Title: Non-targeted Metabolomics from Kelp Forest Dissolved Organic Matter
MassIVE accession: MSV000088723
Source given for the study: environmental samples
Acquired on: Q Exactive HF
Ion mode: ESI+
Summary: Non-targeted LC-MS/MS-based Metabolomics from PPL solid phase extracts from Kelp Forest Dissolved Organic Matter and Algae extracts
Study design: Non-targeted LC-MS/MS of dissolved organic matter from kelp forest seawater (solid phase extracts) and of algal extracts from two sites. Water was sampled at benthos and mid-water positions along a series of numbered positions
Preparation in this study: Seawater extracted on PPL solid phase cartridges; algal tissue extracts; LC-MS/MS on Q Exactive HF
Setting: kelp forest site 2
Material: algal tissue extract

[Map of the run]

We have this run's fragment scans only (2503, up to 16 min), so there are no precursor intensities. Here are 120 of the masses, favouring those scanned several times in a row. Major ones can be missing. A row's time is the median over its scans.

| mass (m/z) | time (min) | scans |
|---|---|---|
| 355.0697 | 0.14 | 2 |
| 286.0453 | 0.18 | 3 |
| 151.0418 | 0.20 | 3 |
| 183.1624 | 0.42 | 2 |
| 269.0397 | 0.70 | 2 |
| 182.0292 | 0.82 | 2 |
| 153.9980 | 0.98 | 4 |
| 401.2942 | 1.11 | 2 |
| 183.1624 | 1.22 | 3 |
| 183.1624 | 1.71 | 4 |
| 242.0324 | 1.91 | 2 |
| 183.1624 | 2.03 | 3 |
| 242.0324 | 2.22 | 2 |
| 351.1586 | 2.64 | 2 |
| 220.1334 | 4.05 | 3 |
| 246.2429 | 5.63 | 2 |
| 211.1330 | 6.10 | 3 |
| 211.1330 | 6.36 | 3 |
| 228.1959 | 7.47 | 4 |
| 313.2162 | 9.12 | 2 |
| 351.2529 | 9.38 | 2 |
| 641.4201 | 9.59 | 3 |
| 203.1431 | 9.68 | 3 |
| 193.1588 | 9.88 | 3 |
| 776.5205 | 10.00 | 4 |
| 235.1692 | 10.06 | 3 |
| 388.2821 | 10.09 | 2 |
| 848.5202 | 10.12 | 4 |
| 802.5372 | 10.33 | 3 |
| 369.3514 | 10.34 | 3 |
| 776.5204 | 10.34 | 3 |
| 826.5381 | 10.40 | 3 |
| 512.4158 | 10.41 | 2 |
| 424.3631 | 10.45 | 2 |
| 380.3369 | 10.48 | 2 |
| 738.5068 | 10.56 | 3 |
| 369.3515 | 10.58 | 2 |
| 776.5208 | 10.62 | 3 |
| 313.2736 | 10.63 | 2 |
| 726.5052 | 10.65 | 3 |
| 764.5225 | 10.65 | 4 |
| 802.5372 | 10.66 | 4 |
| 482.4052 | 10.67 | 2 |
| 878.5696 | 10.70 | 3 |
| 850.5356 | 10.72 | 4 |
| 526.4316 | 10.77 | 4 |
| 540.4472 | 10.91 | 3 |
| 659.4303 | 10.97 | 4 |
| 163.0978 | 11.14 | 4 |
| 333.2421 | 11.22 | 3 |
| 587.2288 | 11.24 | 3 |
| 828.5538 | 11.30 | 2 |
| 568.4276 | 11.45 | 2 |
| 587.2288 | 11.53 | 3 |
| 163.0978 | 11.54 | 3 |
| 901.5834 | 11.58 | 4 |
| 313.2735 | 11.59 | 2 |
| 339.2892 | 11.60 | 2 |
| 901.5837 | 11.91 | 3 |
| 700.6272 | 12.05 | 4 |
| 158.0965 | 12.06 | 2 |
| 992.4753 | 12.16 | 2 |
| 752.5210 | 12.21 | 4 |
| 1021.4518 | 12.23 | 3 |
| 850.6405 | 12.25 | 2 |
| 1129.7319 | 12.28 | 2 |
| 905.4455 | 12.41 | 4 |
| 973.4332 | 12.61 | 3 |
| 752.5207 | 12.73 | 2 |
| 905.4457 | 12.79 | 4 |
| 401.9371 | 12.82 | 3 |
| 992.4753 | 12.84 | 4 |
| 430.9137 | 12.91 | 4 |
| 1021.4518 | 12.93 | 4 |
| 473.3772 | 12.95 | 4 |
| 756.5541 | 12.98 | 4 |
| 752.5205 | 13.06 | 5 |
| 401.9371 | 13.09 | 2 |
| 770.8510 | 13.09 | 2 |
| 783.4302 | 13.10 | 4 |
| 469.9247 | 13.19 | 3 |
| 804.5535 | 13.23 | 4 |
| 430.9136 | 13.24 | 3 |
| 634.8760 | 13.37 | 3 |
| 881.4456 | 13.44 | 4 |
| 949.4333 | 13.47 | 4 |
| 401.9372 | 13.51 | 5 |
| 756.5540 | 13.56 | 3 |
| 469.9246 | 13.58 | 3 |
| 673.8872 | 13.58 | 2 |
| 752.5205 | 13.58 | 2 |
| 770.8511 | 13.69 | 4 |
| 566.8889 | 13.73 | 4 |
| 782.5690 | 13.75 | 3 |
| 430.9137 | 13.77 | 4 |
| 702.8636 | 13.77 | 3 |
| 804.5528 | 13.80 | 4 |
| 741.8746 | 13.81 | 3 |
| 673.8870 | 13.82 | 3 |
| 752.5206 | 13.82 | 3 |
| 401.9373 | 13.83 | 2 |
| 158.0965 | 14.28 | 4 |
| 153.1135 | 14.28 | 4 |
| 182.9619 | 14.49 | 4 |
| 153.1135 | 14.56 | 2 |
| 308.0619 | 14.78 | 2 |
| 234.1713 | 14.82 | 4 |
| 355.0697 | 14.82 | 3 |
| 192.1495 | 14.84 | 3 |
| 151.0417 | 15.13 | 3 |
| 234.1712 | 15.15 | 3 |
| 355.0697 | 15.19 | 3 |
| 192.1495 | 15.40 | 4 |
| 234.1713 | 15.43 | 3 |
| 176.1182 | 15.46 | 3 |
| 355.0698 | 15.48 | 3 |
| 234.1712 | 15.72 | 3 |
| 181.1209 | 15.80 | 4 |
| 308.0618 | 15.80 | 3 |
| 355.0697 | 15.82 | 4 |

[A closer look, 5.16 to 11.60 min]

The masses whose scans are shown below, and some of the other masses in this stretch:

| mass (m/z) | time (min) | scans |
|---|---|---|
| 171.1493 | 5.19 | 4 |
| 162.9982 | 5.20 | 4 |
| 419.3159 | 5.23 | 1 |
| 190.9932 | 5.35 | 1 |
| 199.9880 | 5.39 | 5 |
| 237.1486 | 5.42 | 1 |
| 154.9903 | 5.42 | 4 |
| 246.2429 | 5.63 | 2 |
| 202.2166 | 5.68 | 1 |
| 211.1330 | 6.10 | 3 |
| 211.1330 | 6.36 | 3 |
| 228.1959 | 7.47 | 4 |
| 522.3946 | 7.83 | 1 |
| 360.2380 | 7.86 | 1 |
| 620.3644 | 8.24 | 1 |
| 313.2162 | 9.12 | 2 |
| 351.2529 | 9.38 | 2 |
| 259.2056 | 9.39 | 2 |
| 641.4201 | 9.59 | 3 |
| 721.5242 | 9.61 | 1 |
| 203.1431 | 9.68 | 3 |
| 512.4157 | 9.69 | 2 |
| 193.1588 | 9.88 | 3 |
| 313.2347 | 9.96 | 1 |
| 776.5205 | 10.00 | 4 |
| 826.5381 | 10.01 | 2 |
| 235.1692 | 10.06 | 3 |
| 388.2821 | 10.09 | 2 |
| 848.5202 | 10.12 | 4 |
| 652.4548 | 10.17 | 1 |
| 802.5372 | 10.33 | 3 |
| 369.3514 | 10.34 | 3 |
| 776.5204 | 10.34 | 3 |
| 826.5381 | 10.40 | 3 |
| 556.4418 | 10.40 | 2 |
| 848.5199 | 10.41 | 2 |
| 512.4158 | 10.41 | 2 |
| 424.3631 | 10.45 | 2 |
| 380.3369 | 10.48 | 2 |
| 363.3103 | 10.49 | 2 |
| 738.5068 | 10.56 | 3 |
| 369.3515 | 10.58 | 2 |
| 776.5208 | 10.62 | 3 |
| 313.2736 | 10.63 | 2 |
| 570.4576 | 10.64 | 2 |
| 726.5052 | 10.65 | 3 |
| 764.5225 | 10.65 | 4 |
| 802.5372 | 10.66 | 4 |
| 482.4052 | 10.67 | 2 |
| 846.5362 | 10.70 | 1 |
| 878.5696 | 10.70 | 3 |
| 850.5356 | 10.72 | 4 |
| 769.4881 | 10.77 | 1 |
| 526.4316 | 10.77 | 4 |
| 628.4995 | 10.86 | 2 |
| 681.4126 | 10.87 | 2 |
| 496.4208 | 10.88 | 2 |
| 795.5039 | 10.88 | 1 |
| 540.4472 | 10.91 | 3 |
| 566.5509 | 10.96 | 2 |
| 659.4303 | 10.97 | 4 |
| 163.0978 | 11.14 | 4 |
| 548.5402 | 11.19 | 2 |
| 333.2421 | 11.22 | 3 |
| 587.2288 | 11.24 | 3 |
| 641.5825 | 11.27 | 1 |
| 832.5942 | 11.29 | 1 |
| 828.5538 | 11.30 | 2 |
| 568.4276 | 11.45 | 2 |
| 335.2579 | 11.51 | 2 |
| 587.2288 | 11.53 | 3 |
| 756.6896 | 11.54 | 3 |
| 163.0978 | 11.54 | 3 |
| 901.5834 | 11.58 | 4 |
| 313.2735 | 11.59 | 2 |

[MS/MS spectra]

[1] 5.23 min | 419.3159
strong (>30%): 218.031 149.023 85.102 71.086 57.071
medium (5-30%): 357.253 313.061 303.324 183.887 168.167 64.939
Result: Likely formula C26H42O4 ([M+H]+, ion C26H43O4+). (p = 0.95). Class: Benzene and substituted derivatives.
Peaks:
- 57.071 C4H9+
- 71.086 C5H11+
- 85.102 C6H13+
- 149.023 C8H5O3+

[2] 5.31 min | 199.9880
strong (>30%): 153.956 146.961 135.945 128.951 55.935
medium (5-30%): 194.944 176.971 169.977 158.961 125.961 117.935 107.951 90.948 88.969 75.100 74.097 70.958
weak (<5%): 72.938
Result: Likely inorganic or metal-containing ion. (p = 0.80)

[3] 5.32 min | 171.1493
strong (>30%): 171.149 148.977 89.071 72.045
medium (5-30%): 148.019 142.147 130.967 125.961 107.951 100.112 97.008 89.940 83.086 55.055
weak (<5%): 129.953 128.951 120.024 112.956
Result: Tentatively 3-Cyclohexyl-1,1-dimethylurea, CN(C)C(=O)NC1CCCCC1 (C9H18N2O, [M+H]+). (p = 0.59).
Ranked candidates for C9H18N2O [M+H]+:
- 3-Cyclohexyl-1,1-dimethylurea, CN(C)C(=O)NC1CCCCC1 (0.59)
- not listed (0.41)
Peaks:
- 55.055 C4H7+
- 72.045 C3H6NO+
- 83.086 C6H11+
- 89.071 C3H9N2O+
- 100.112 C6H14N+
- 171.149 C9H19N2O+ (precursor)

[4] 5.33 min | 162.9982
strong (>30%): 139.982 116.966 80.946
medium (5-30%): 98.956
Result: Likely inorganic or metal-containing ion. (p = 0.80)

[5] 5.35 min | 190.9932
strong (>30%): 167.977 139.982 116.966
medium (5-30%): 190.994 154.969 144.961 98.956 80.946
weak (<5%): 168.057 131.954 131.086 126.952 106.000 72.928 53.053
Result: Likely inorganic or metal-containing ion. (p = 0.80)

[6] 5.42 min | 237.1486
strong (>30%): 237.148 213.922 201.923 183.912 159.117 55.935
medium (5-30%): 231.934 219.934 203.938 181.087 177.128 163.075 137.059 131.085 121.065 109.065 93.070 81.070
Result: Likely formula C14H20O3 ([M+H]+, ion C14H21O3+). Much of the strong signal is not assigned to this ion.

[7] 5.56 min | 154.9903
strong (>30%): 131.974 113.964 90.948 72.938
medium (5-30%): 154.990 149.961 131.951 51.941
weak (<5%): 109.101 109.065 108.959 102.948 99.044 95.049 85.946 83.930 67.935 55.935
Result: Likely inorganic or metal-containing ion. (p = 0.80)

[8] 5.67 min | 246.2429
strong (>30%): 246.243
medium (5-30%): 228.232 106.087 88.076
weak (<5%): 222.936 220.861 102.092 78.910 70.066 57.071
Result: Composition C14H32NO2+; not identified further. (p = 1.00).
Peaks:
- 57.071 C4H9+
- 228.232 C14H30NO+
- 246.243 C14H32NO2+ (precursor)

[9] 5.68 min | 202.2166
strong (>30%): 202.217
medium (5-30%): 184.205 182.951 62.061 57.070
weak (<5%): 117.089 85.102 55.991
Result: Likely formula C12H27NO ([M+H]+, ion C12H28NO+). (p = 0.94).
Peaks:
- 57.070 C4H9+
- 62.061 C2H8NO+
- 85.102 C6H13+
- 202.217 C12H28NO+ (precursor)

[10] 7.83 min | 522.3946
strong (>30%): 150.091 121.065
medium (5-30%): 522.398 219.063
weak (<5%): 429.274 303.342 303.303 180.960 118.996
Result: Ranked ion formulas (unconfirmed): C34H52NO3+ 0.70. The first would be C34H51NO3 as [M+H]+. Assuming C34H52NO3+: assigned product ions: 150.091 C9H12NO+, 121.065 C8H9O+.

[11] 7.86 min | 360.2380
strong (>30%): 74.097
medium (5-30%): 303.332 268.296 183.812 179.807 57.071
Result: Best ion formula, uncertain: C18H34NO6+. (p = 0.81).
Peaks:
- 57.071 C4H9+
- 74.097 C4H12N+

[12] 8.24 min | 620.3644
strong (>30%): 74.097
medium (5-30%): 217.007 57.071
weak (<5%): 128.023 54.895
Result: Small ions: 74.097 C4H12N+, 57.071 C4H9+. Ranked ion formulas (unconfirmed): C30H54NO12+ 0.47.

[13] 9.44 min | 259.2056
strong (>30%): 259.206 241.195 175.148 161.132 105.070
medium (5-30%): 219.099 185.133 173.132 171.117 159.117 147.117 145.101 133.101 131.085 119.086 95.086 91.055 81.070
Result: Composition C18H27O+; not identified further. (p = 1.00).
Peaks:
- 81.070 C6H9+
- 91.055 C7H7+
- 95.086 C7H11+
- 105.070 C8H9+
- 119.086 C9H11+
- 131.085 C10H11+
- 133.101 C10H13+
- 145.101 C11H13+
- 147.117 C11H15+
- 159.117 C12H15+
- 161.132 C12H17+
- 171.117 C13H15+
- 173.132 C13H17+
- 175.148 C13H19+
- 185.133 C14H17+
- 241.195 C18H25+
- 259.206 C18H27O+ (precursor)

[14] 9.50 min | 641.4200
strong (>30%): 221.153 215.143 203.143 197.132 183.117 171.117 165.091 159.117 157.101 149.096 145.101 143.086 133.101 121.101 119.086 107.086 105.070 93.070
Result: Likely formula C42H56O5 ([M+H]+, ion C42H57O5+). (p = 0.75).
Peaks:
- 93.070 C7H9+
- 105.070 C8H9+
- 107.086 C8H11+
- 119.086 C9H11+
- 121.101 C9H13+
- 133.101 C10H13+
- 143.086 C11H11+
- 145.101 C11H13+
- 149.096 C10H13O+
- 157.101 C12H13+
- 159.117 C12H15+
- 165.091 C10H13O2+
- 171.117 C13H15+
- 183.117 C14H15+
- 197.132 C15H17+
- 203.143 C14H19O+
- 215.143 C15H19O+
- 221.153 C14H21O2+

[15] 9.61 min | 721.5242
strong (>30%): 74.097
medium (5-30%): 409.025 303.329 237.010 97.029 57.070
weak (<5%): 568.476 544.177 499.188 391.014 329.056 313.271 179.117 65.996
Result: Small ions: 97.029 C5H5O2+, 74.097 C4H12N+, 57.070 C4H9+.

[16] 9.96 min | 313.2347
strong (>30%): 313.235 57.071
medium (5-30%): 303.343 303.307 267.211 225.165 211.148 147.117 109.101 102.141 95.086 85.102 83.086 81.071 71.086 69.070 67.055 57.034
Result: [M+Na]+ of C16H34O4; a weak lead is 2-[2-(2-decoxyethoxy)ethoxy]ethanol, CCCCCCCCCCOCCOCCOCCO or something close to it. (p = 0.62). Class: Organooxygen compounds. Another ion of the same compound would help confirm this.
Peaks:
- 57.034 C3H5O+
- 57.071 C4H9+
- 67.055 C5H7+
- 69.070 C5H9+
- 71.086 C5H11+
- 81.071 C6H9+
- 83.086 C6H11+
- 85.102 C6H13+
- 95.086 C7H11+
- 109.101 C8H13+
- 147.117 C11H15+
- 313.235 C16H34NaO4+ (precursor)

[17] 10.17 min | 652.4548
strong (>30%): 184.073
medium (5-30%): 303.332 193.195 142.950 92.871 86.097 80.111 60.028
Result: Likely the lipid PC 25:0;O (C33H66NO9P, [M+H]+). (p = 0.80).
Peaks:
- 86.097 C5H12N+
- 184.073 C5H15NO4P+
- 193.195 C14H25+

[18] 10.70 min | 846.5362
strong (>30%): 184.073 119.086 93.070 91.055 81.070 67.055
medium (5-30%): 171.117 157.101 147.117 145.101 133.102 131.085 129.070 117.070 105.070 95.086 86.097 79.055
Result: Small ions: 171.117 C13H15+, 133.102 C10H13+, 129.070 C10H9+, 119.086 C9H11+, 117.070 C9H9+, 105.070 C8H9+, 95.086 C7H11+, 93.070 C7H9+, 91.055 C7H7+, 86.097 C5H12N+, 81.070 C6H9+, 79.055 C6H7+.

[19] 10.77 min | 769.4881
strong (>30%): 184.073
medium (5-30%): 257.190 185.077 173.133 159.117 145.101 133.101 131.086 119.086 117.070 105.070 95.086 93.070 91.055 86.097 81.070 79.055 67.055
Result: Small ions: 173.133 C13H17+, 159.117 C12H15+, 145.101 C11H13+, 133.101 C10H13+, 131.086 C10H11+, 119.086 C9H11+, 117.070 C9H9+, 105.070 C8H9+, 95.086 C7H11+, 93.070 C7H9+, 91.055 C7H7+, 86.097 C5H12N+, 81.070 C6H9+, 79.055 C6H7+, 67.055 C5H7+.

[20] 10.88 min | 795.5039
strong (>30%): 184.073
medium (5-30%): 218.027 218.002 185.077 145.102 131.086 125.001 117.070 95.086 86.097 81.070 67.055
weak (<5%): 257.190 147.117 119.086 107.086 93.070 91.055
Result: Small ions: 145.102 C11H13+, 131.086 C10H11+, 117.070 C9H9+, 95.086 C7H11+, 86.097 C5H12N+, 81.070 C6H9+.

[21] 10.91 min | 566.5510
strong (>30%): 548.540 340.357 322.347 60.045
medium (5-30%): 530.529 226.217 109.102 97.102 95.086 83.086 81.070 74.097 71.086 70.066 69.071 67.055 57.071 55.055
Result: Likely the lipid Cer 36:1;O2 (C36H71NO3, [M+H]+). (p = 0.76).
Peaks:
- 55.055 C4H7+
- 57.071 C4H9+
- 60.045 C2H6NO+
- 67.055 C5H7+
- 69.071 C5H9+
- 70.066 C4H8N+
- 71.086 C5H11+
- 74.097 C4H12N+
- 81.070 C6H9+
- 83.086 C6H11+
- 95.086 C7H11+
- 97.102 C7H13+
- 109.102 C8H13+
- 226.217 C14H28NO+
- 322.347 C22H44N+
- 340.357 C22H46NO+
- 548.540 C36H70NO2+

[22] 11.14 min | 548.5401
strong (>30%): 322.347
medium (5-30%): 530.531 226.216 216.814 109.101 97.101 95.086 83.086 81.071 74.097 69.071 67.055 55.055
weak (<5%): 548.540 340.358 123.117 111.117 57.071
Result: Composition C36H70NO2+; not identified further. (p = 1.00). Class: Sphingolipids.
Peaks:
- 55.055 C4H7+
- 57.071 C4H9+
- 67.055 C5H7+
- 69.071 C5H9+
- 74.097 C4H12N+
- 81.071 C6H9+
- 83.086 C6H11+
- 95.086 C7H11+
- 97.101 C7H13+
- 109.101 C8H13+
- 111.117 C8H15+
- 340.358 C22H46NO+
- 530.531 C36H68NO+
- 548.540 C36H70NO2+ (precursor)

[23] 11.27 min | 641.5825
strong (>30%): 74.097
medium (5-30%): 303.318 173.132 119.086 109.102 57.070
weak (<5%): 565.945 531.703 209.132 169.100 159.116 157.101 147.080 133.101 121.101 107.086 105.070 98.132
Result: Small ions: 119.086 C9H11+, 109.102 C8H13+, 74.097 C4H12N+, 57.070 C4H9+. Ranked ion formulas (unconfirmed): C38H77N2O5+ 0.42.

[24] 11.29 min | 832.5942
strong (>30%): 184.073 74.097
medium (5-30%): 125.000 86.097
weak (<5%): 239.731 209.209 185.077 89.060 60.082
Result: Small ions: 86.097 C5H12N+, 74.097 C4H12N+.

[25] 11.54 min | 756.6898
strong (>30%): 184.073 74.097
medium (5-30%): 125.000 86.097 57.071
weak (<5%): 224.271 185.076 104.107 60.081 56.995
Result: Small ions: 86.097 C5H12N+, 74.097 C4H12N+, 57.071 C4H9+. Ranked ion formulas (unconfirmed): C46H94NO4S+ 0.09.

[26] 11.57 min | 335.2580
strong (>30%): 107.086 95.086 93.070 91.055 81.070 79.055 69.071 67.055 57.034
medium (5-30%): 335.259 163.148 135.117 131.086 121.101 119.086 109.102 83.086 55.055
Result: A weak lead: MG 18:3, C21H36O4, [M+H-H2O]+. (p = 0.68).
Peaks:
- 55.055 C4H7+
- 57.034 C3H5O+
- 67.055 C5H7+
- 69.071 C5H9+
- 79.055 C6H7+
- 81.070 C6H9+
- 83.086 C6H11+
- 91.055 C7H7+
- 93.070 C7H9+
- 95.086 C7H11+
- 107.086 C8H11+
- 109.102 C8H13+
- 119.086 C9H11+
- 121.101 C9H13+
- 131.086 C10H11+
- 135.117 C10H15+
- 163.148 C12H19+
- 335.259 C21H35O3+ (precursor)

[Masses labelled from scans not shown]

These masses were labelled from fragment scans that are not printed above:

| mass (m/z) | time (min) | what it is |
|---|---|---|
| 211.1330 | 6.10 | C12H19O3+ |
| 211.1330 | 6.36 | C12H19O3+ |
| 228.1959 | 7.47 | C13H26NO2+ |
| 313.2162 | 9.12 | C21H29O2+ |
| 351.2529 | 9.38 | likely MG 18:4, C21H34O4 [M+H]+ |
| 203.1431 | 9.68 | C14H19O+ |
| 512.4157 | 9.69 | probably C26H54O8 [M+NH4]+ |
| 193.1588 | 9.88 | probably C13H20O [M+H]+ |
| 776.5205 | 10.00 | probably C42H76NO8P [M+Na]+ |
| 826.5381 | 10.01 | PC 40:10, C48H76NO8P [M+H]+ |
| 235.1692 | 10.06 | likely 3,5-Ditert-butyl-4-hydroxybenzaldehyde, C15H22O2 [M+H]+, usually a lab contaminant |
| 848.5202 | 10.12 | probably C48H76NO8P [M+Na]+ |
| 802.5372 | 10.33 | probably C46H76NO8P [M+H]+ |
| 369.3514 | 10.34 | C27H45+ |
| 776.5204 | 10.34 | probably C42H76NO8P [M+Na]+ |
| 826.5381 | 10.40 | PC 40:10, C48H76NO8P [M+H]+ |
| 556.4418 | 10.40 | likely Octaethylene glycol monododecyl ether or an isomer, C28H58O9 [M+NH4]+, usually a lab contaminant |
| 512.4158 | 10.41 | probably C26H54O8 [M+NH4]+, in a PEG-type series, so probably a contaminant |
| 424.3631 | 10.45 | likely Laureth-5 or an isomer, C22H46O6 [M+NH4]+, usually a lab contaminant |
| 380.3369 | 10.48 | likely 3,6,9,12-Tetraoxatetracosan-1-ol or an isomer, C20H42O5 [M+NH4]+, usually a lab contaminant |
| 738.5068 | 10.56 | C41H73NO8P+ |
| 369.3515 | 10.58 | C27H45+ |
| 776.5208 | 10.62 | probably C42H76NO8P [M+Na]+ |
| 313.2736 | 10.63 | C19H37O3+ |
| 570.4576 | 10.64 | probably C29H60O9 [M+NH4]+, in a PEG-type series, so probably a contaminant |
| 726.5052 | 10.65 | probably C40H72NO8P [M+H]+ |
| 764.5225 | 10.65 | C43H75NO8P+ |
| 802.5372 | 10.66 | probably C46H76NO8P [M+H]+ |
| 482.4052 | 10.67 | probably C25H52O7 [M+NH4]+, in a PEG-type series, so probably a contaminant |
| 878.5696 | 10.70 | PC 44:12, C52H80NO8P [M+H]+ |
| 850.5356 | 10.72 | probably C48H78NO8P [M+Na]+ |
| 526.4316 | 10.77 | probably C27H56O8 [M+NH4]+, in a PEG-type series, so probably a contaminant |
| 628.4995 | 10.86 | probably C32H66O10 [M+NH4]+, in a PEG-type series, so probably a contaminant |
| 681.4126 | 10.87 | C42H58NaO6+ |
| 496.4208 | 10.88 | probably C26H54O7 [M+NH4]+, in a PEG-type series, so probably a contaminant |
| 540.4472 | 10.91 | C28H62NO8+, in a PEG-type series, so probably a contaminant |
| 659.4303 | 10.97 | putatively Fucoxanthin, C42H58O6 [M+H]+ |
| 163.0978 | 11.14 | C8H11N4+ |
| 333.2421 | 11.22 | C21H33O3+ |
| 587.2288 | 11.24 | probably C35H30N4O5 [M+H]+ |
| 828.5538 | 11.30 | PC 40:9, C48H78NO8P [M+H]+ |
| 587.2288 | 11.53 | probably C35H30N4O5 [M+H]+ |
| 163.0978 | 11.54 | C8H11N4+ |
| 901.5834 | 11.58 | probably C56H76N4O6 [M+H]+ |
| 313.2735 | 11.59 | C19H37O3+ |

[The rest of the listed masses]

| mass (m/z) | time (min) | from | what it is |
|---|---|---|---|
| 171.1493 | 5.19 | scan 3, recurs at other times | tentatively 3-Cyclohexyl-1,1-dimethylurea, C9H18N2O [M+H]+ (perhaps background, or a peak's tail) |
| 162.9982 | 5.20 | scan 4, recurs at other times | probably an inorganic or metal-containing ion (perhaps background, or a peak's tail) |
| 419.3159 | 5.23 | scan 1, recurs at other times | probably C26H42O4 [M+H]+ (perhaps background, or a peak's tail) |
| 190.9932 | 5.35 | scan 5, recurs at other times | probably an inorganic or metal-containing ion (perhaps background, or a peak's tail) |
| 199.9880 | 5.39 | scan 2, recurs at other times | probably an inorganic or metal-containing ion (perhaps background, or a peak's tail) |
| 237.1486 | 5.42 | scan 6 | probably C14H20O3 [M+H]+ (the spectrum may be mixed) |
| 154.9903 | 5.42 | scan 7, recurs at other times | probably an inorganic or metal-containing ion (perhaps background, or a peak's tail) |
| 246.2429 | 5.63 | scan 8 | C14H32NO2+ |
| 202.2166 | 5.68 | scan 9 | probably C12H27NO [M+H]+ |
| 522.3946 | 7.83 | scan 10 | unlabelled |
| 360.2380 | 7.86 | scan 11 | tentatively C18H34NO6+ |
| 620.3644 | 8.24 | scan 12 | unlabelled |
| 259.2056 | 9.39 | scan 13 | C18H27O+ |
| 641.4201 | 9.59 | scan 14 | probably C42H56O5 [M+H]+ |
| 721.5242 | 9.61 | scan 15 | unlabelled |
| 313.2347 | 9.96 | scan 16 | tentatively 2-[2-(2-decoxyethoxy)ethoxy]ethanol or an isomer, C16H34O4 [M+Na]+, usually a lab contaminant |
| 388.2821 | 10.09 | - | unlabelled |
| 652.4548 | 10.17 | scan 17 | likely PC 25:0;O, C33H66NO9P [M+H]+ |
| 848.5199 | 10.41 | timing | probably [M+Na]+ of the molecule that gives 826.5381 (PC 40:10) |
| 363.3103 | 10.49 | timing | probably [M+H]+ of the molecule that gives 380.3369 (likely 3,6,9,12-Tetraoxatetracosan-1-ol or an isomer), usually a lab contaminant |
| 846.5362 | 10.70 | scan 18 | unlabelled |
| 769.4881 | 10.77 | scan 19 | unlabelled |
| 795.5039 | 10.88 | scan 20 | unlabelled |
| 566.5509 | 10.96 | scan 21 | likely Cer 36:1;O2, C36H71NO3 [M+H]+ |
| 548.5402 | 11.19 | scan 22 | C36H70NO2+ |
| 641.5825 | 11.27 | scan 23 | unlabelled |
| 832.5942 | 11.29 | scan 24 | unlabelled |
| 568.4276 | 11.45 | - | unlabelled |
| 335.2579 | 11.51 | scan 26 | tentatively MG 18:3, C21H36O4 [M+H-H2O]+ |
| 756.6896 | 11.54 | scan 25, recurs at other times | unlabelled (perhaps background, or a peak's tail) |

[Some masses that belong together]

- At 10.40 min, 2 masses probably come from one molecule, PC 40:10 (C48H76NO8P): 826.5381 [M+H]+ and 848.5199 [M+Na]+.
- At 10.48 min, 2 masses probably come from one molecule, likely 3,6,9,12-Tetraoxatetracosan-1-ol or an isomer (C20H42O5), usually a lab contaminant: 380.3369 [M+NH4]+ and 363.3103 [M+H]+.